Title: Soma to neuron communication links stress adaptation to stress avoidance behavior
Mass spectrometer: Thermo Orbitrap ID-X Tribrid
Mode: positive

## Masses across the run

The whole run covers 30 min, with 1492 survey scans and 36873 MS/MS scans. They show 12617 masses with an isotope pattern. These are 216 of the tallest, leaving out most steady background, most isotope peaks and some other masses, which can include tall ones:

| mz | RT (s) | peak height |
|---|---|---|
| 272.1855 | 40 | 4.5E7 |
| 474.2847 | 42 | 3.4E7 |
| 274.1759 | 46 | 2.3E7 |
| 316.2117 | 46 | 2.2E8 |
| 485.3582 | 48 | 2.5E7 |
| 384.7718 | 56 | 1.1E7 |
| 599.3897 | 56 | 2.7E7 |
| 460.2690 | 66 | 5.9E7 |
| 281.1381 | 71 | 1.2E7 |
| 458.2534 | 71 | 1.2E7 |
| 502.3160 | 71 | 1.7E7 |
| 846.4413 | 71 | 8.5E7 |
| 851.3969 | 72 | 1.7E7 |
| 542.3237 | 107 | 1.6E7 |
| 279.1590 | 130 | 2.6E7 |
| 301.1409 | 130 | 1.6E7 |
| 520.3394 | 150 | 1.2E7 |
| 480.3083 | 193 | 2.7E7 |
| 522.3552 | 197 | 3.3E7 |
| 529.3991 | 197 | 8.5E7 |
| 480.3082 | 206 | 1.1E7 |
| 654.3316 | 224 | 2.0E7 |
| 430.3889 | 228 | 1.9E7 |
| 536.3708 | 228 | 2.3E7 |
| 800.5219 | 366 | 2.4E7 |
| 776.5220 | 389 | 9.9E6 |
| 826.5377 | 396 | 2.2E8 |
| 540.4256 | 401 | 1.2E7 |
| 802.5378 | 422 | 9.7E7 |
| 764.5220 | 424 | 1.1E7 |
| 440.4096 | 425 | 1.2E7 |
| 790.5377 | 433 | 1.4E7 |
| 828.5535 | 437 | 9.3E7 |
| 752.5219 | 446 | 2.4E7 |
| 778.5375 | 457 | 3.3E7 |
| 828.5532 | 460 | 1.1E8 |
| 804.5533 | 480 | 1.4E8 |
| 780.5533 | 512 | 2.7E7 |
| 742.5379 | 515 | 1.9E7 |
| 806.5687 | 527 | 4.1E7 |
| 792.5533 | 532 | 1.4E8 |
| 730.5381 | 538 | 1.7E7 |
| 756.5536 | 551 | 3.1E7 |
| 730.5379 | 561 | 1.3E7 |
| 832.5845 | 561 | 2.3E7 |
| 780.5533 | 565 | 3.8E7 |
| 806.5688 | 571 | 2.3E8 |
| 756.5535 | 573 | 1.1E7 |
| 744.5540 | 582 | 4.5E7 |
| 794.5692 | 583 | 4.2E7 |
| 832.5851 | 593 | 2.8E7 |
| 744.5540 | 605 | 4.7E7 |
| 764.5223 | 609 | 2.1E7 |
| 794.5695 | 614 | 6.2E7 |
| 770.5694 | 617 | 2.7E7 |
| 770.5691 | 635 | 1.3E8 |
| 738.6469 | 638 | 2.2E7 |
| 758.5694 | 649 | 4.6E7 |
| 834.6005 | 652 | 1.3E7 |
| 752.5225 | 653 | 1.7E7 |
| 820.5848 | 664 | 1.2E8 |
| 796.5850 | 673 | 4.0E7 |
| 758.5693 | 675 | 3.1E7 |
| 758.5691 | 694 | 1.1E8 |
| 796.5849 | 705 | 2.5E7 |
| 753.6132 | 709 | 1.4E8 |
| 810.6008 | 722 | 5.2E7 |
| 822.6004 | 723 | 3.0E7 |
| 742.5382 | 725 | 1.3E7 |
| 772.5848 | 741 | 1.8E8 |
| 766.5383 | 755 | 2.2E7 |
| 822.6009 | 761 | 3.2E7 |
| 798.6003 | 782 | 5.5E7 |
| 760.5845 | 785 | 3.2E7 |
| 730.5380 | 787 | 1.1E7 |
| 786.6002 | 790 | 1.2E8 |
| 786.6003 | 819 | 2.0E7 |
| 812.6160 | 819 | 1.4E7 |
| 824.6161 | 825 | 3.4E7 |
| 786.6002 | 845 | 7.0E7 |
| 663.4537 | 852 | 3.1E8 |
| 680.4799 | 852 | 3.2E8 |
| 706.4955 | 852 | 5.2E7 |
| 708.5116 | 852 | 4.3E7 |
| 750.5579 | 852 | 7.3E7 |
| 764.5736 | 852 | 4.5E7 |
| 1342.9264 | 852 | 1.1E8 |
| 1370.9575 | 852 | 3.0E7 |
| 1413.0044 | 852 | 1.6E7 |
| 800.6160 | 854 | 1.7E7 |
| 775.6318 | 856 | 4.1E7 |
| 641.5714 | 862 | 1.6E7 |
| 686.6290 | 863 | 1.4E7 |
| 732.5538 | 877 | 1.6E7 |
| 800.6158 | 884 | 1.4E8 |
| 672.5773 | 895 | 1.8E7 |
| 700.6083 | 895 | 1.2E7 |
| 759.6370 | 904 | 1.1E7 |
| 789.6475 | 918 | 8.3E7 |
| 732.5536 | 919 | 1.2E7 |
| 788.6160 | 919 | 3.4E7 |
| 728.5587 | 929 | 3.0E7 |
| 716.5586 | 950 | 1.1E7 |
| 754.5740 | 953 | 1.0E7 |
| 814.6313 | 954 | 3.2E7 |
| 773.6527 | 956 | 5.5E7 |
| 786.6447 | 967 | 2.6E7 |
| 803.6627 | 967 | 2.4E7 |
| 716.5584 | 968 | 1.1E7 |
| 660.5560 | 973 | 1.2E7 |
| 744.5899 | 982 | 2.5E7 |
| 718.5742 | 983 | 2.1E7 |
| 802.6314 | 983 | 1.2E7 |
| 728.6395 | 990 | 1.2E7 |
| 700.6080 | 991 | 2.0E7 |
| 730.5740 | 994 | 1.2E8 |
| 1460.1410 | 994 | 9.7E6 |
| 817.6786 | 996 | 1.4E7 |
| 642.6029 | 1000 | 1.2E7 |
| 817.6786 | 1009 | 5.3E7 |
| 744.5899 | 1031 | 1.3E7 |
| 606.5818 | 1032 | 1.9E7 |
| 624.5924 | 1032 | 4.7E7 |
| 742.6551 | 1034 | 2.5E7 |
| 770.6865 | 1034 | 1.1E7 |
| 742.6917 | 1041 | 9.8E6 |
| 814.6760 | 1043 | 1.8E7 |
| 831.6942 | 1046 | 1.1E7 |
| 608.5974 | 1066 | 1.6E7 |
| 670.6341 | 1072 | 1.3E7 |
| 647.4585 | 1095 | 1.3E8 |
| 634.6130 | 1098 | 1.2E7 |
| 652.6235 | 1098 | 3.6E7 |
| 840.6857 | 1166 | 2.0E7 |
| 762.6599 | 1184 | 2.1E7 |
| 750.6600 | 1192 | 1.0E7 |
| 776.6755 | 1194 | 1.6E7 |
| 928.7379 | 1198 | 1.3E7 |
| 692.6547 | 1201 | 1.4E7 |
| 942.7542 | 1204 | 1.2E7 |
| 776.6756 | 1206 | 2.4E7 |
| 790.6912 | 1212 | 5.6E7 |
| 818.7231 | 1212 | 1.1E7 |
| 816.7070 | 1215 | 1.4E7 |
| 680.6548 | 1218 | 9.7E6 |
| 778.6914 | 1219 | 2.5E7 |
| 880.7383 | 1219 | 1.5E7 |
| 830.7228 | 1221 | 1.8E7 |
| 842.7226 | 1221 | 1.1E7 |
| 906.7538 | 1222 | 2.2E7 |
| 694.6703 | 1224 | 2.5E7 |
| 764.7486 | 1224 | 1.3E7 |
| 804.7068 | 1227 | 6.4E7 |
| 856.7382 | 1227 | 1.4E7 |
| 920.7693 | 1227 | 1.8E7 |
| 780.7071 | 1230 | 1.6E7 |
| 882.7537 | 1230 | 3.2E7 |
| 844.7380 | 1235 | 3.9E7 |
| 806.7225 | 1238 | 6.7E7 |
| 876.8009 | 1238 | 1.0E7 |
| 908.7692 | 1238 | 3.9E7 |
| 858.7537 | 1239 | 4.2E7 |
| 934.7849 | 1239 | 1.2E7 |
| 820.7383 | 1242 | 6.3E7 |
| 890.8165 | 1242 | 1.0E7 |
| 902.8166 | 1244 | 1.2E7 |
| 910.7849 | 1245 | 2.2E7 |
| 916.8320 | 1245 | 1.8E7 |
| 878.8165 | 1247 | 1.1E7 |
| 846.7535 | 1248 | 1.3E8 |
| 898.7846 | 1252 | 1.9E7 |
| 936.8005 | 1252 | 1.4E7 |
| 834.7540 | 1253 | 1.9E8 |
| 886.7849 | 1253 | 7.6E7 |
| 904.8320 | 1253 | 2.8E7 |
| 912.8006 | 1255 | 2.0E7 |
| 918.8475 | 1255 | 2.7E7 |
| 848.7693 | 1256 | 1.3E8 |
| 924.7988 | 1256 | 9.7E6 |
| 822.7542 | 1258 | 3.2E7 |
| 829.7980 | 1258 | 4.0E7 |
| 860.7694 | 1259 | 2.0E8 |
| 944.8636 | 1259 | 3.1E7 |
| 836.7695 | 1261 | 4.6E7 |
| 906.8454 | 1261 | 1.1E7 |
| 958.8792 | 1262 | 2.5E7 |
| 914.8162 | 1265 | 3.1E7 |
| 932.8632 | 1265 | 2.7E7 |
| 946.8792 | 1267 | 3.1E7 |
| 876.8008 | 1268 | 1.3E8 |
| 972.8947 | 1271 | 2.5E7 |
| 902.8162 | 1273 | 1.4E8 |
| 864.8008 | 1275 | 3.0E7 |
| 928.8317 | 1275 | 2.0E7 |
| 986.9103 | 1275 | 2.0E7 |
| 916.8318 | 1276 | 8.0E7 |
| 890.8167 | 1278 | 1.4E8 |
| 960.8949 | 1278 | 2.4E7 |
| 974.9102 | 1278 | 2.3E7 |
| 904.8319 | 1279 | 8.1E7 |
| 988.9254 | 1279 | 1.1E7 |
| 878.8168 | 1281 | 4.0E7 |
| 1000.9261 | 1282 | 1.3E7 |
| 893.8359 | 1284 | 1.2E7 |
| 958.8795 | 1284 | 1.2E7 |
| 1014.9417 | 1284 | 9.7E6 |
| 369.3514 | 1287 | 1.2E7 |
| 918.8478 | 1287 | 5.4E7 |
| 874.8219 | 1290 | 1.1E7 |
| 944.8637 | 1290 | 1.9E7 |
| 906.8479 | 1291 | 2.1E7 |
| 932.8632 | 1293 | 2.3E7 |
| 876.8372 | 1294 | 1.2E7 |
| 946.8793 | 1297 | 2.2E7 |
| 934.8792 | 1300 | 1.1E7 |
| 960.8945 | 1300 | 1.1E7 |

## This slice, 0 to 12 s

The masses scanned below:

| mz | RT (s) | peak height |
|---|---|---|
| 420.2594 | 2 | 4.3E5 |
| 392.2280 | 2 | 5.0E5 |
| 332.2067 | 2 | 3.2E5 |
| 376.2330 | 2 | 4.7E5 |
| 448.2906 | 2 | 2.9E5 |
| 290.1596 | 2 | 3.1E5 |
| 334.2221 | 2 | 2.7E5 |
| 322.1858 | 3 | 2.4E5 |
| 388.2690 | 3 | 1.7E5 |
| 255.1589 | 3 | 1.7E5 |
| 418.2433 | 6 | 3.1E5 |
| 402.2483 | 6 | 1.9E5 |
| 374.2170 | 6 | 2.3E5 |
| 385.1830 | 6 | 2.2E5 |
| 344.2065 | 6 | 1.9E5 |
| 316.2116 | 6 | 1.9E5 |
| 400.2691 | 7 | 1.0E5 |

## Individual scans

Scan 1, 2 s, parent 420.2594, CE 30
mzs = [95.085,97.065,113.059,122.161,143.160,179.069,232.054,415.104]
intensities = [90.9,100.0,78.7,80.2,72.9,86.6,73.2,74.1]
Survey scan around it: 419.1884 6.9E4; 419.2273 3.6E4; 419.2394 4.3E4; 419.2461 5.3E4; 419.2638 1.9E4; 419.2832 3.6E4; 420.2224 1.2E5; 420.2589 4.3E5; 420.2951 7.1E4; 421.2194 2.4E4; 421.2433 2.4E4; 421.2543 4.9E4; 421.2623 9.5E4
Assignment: Ion C20H38NO8+, likely [M+NH4]+ of C20H34O8; structure open. This scan alone may not settle the call. Estimated probability 0.81.
Assigned peaks:
- m/z 179.069 C10H11O3+
- m/z 113.059 C6H9O2+
- m/z 97.065 C6H9O+
- m/z 95.085 C7H11+

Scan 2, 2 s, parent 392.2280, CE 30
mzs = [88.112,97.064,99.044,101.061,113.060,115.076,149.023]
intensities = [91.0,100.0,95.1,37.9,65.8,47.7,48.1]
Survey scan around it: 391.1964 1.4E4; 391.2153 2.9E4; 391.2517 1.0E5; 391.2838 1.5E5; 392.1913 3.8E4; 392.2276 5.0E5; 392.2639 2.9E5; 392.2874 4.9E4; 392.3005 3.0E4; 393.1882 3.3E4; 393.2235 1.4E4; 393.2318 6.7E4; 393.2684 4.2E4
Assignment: Ion formula probably C18H34NO8+. Estimated probability 0.68.
Assigned peaks:
- m/z 149.023 C8H5O3+
- m/z 115.076 C6H11O2+
- m/z 113.060 C6H9O2+
- m/z 99.044 C5H7O2+
- m/z 97.064 C6H9O+
- m/z 88.112 C5H14N+

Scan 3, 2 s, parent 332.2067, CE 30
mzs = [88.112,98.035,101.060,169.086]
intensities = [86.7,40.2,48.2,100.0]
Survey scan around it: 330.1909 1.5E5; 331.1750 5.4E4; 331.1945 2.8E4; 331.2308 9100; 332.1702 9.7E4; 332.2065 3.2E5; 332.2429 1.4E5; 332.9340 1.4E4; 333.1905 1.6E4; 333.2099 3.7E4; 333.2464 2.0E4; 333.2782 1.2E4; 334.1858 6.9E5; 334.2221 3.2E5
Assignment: Ion formula probably C16H30NO6+. This scan alone may not settle the call. Estimated probability 0.89.
Assigned peaks:
- m/z 169.086 C9H13O3+
- m/z 101.060 C5H9O2+
- m/z 88.112 C5H14N+

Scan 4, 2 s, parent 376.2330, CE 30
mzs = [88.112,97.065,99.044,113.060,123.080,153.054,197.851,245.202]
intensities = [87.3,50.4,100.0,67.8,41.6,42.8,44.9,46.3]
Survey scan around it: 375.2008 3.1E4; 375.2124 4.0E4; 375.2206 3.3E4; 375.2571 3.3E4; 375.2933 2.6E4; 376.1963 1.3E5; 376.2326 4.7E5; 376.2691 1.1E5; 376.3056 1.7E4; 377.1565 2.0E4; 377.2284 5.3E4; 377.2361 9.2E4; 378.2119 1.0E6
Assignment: Ion formula probably C18H34NO7+. Estimated probability 0.67.
Assigned peaks:
- m/z 153.054 C8H9O3+
- m/z 123.080 C8H11O+
- m/z 113.060 C6H9O2+
- m/z 99.044 C5H7O2+
- m/z 97.065 C6H9O+
- m/z 88.112 C5H14N+

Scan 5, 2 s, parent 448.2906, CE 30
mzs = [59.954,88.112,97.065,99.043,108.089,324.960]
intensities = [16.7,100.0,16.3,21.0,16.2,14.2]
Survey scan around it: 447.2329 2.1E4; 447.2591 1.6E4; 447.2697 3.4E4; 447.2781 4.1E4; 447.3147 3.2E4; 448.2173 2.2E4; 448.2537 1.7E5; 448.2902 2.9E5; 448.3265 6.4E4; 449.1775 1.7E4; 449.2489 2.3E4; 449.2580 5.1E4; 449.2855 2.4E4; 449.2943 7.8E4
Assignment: Ion formula probably C22H42NO8+. Estimated probability 0.51.
Assigned peaks:
- m/z 99.043 C5H7O2+
- m/z 97.065 C6H9O+
- m/z 88.112 C5H14N+

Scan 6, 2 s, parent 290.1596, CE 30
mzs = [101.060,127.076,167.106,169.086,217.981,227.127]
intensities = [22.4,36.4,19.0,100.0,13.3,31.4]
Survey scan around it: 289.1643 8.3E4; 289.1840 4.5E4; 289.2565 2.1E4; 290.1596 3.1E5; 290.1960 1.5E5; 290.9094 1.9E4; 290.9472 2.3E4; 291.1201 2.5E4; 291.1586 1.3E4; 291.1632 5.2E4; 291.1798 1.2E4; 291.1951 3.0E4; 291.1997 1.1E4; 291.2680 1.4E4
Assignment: Ion C13H24NO6+, likely [M+NH4]+ of C13H20O6; structure open. Estimated probability 0.85.
Assigned peaks:
- m/z 227.127 C12H19O4+ loss of CH5NO2
- m/z 169.086 C9H13O3+
- m/z 167.106 C10H15O2+
- m/z 127.076 C7H11O2+
- m/z 101.060 C5H9O2+

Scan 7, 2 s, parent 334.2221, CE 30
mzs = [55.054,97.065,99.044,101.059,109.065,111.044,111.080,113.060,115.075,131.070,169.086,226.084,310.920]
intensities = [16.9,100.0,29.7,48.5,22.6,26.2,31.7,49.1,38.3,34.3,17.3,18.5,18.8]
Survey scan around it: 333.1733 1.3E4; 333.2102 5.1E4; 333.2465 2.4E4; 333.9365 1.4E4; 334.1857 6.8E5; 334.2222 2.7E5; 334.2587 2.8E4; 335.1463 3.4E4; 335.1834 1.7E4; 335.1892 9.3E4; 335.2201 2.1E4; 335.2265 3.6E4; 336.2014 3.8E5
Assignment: Ion C16H32NO6+, likely [M+NH4]+ of C16H28O6; structure open. Estimated probability 0.75. The spectrum may be mixed.
Assigned peaks:
- m/z 169.086 C9H13O3+
- m/z 131.070 C6H11O3+
- m/z 115.075 C6H11O2+
- m/z 113.060 C6H9O2+
- m/z 111.080 C7H11O+
- m/z 111.044 C6H7O2+
- m/z 109.065 C7H9O+
- m/z 101.059 C5H9O2+
- m/z 99.044 C5H7O2+
- m/z 97.065 C6H9O+
- m/z 55.054 C4H7+

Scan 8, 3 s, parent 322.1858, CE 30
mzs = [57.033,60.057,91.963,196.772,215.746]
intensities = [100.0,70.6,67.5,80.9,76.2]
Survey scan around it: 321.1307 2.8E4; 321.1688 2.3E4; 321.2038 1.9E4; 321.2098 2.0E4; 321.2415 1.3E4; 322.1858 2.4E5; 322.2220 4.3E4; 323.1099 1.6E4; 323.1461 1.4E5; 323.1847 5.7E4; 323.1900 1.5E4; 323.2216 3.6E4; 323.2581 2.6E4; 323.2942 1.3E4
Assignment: Ion formula C14H28NO7+; adduct and structure open. This scan alone may not settle the call. Much of the strong signal is not assigned to this ion.

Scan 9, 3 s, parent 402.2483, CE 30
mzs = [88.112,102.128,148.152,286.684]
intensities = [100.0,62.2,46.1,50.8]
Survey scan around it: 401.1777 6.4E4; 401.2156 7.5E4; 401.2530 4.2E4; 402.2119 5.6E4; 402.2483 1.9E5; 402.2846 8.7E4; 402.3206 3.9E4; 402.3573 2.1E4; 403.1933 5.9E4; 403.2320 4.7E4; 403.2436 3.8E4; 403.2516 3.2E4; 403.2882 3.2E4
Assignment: Ion formula probably C20H36NO7+. This ion alone may not settle the call. Estimated probability 0.81. The spectrum may be mixed.
Assigned peaks:
- m/z 102.128 C6H16N+
- m/z 88.112 C5H14N+

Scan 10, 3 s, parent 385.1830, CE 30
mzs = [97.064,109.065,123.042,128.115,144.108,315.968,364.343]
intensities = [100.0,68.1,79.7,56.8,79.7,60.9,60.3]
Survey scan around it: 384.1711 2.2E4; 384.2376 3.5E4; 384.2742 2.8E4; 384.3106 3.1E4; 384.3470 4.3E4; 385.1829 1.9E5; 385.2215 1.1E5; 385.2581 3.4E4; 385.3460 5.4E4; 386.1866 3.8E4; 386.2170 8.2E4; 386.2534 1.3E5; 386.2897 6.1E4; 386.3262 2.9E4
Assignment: Ion formula C17H30NaO8+; adduct and structure open. This ion alone may not settle the call. The spectrum may be mixed.

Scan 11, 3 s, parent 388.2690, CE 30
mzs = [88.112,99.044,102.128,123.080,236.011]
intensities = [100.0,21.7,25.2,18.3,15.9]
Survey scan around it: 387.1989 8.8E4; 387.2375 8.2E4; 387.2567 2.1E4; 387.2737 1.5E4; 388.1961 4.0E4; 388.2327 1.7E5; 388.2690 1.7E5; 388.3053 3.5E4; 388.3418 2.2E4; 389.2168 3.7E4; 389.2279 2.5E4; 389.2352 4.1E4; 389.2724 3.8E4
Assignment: Ion formula probably C20H38NO6+. Estimated probability 0.54. The spectrum may be mixed.
Assigned peaks:
- m/z 123.080 C8H11O+
- m/z 102.128 C6H16N+
- m/z 99.044 C5H7O2+
- m/z 88.112 C5H14N+

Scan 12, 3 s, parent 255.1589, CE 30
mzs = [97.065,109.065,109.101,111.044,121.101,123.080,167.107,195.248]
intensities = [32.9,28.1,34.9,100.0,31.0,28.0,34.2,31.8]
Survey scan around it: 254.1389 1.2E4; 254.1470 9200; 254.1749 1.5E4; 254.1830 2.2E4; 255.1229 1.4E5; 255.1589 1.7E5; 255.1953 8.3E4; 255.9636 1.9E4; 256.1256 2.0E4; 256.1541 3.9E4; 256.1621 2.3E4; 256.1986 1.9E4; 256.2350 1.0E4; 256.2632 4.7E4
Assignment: Ion formula probably C14H23O4+. Estimated probability 0.84. The spectrum may be mixed.
Assigned peaks:
- m/z 167.107 C10H15O2+ loss of C4H8O2
- m/z 123.080 C8H11O+
- m/z 121.101 C9H13+
- m/z 111.044 C6H7O2+
- m/z 109.101 C8H13+
- m/z 109.065 C7H9O+
- m/z 97.065 C6H9O+

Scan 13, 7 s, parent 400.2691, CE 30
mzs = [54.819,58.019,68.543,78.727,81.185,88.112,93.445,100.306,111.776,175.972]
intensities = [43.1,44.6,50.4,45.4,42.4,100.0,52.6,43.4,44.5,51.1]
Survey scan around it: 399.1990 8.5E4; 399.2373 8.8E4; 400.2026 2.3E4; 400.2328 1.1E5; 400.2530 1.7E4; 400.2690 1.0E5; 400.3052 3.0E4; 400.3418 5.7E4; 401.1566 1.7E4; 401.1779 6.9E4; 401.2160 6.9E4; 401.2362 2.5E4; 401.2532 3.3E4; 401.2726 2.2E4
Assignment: Ion formula probably C21H38NO6+. Much of the strong signal is not assigned to this ion. The spectrum may be mixed.

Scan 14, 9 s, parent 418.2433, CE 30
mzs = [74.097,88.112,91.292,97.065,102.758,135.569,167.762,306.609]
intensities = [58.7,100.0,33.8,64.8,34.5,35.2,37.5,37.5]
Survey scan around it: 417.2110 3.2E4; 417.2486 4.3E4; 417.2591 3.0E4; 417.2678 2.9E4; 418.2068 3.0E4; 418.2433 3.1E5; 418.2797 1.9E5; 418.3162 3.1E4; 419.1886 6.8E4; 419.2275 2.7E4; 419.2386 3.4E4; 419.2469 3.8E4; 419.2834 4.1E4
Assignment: Ion formula probably C20H36NO8+. This ion alone may not settle the call. Estimated probability 0.80.
Assigned peaks:
- m/z 97.065 C6H9O+
- m/z 88.112 C5H14N+
- m/z 74.097 C4H12N+

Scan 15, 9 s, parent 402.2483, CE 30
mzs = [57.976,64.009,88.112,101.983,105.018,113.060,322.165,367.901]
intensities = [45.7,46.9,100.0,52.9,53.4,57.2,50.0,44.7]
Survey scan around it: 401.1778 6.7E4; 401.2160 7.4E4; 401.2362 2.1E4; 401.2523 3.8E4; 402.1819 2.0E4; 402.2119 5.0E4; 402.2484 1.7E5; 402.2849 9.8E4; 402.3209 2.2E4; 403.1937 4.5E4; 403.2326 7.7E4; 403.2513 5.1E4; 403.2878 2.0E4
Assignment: Ion formula probably C20H36NO7+. This ion alone may not settle the call. Estimated probability 0.72. The spectrum may be mixed.
Assigned peaks:
- m/z 113.060 C6H9O2+
- m/z 105.018 C3H5O4+
- m/z 101.983 C2NO4+
- m/z 88.112 C5H14N+

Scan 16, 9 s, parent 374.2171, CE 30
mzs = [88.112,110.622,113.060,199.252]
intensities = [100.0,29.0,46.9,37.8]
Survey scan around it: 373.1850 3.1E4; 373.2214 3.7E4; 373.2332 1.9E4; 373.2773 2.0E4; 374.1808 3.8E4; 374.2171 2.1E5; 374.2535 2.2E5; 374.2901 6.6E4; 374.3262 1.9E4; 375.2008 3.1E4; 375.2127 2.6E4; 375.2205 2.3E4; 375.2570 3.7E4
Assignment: Ion formula probably C18H32NO7+. This scan alone may not settle the call. Estimated probability 0.73. The spectrum may be mixed.
Assigned peaks:
- m/z 113.060 C6H9O2+
- m/z 88.112 C5H14N+

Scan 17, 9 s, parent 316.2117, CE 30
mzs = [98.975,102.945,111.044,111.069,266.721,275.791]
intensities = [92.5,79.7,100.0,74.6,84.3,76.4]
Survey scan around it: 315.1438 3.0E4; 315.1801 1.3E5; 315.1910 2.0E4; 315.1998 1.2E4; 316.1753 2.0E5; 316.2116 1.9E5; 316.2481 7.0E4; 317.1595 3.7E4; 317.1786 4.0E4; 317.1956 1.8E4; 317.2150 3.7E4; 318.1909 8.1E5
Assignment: Ion formula probably C16H30NO5+. Much of the strong signal is not assigned to this ion. The spectrum may be mixed.

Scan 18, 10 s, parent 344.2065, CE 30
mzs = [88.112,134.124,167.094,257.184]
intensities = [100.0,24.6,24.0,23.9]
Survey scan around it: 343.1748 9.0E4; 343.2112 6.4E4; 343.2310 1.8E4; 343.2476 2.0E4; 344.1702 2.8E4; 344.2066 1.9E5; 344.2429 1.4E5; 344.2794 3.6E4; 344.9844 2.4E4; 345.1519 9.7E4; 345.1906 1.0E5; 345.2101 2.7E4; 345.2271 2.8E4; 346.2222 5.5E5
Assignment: Ion formula probably C17H30NO6+. This scan alone may not settle the call. Estimated probability 0.83. The spectrum may be mixed.
Assigned peaks:
- m/z 167.094 C9H13NO2+•
- m/z 88.112 C5H14N+

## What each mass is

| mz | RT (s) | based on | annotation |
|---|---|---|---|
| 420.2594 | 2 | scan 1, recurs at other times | probably C20H34O8 [M+NH4]+ (perhaps background, or a peak's tail) |
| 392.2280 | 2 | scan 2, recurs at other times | tentatively C18H34NO8+ (perhaps background, or a peak's tail) |
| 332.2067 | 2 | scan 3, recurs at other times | tentatively C16H30NO6+ (perhaps background, or a peak's tail) |
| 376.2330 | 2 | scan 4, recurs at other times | tentatively C18H34NO7+ (perhaps background, or a peak's tail) |
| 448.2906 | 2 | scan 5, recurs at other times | tentatively C22H42NO8+ (perhaps background, or a peak's tail) |
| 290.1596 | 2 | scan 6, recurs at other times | probably C13H20O6 [M+NH4]+ (perhaps background, or a peak's tail) |
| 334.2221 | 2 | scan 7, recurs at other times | probably C16H28O6 [M+NH4]+ (the spectrum may be mixed) (perhaps background, or a peak's tail) |
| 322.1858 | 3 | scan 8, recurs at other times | probably C14H28NO7+ (the spectrum may be mixed) (perhaps background, or a peak's tail) |
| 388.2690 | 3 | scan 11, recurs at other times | tentatively C20H38NO6+ (the spectrum may be mixed) (perhaps background, or a peak's tail) |
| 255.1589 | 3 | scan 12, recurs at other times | tentatively C14H23O4+ (the spectrum may be mixed) (perhaps background, or a peak's tail) |
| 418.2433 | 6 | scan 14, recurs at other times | tentatively C20H36NO8+ (perhaps background, or a peak's tail) |
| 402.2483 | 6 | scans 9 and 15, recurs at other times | tentatively C20H36NO7+ (the spectrum may be mixed) (perhaps background, or a peak's tail) |
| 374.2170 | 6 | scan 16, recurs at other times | tentatively C18H32NO7+ (the spectrum may be mixed) (perhaps background, or a peak's tail) |
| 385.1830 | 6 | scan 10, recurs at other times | probably C17H30NaO8+ (the spectrum may be mixed) (perhaps background, or a peak's tail) |
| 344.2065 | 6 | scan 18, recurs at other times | tentatively C17H30NO6+ (the spectrum may be mixed) (perhaps background, or a peak's tail) |
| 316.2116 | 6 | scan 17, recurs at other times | tentatively C16H30NO5+ (the spectrum may be mixed) (perhaps background, or a peak's tail) |
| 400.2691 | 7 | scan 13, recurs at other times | tentatively C21H38NO6+ (the spectrum may be mixed) (perhaps background, or a peak's tail) |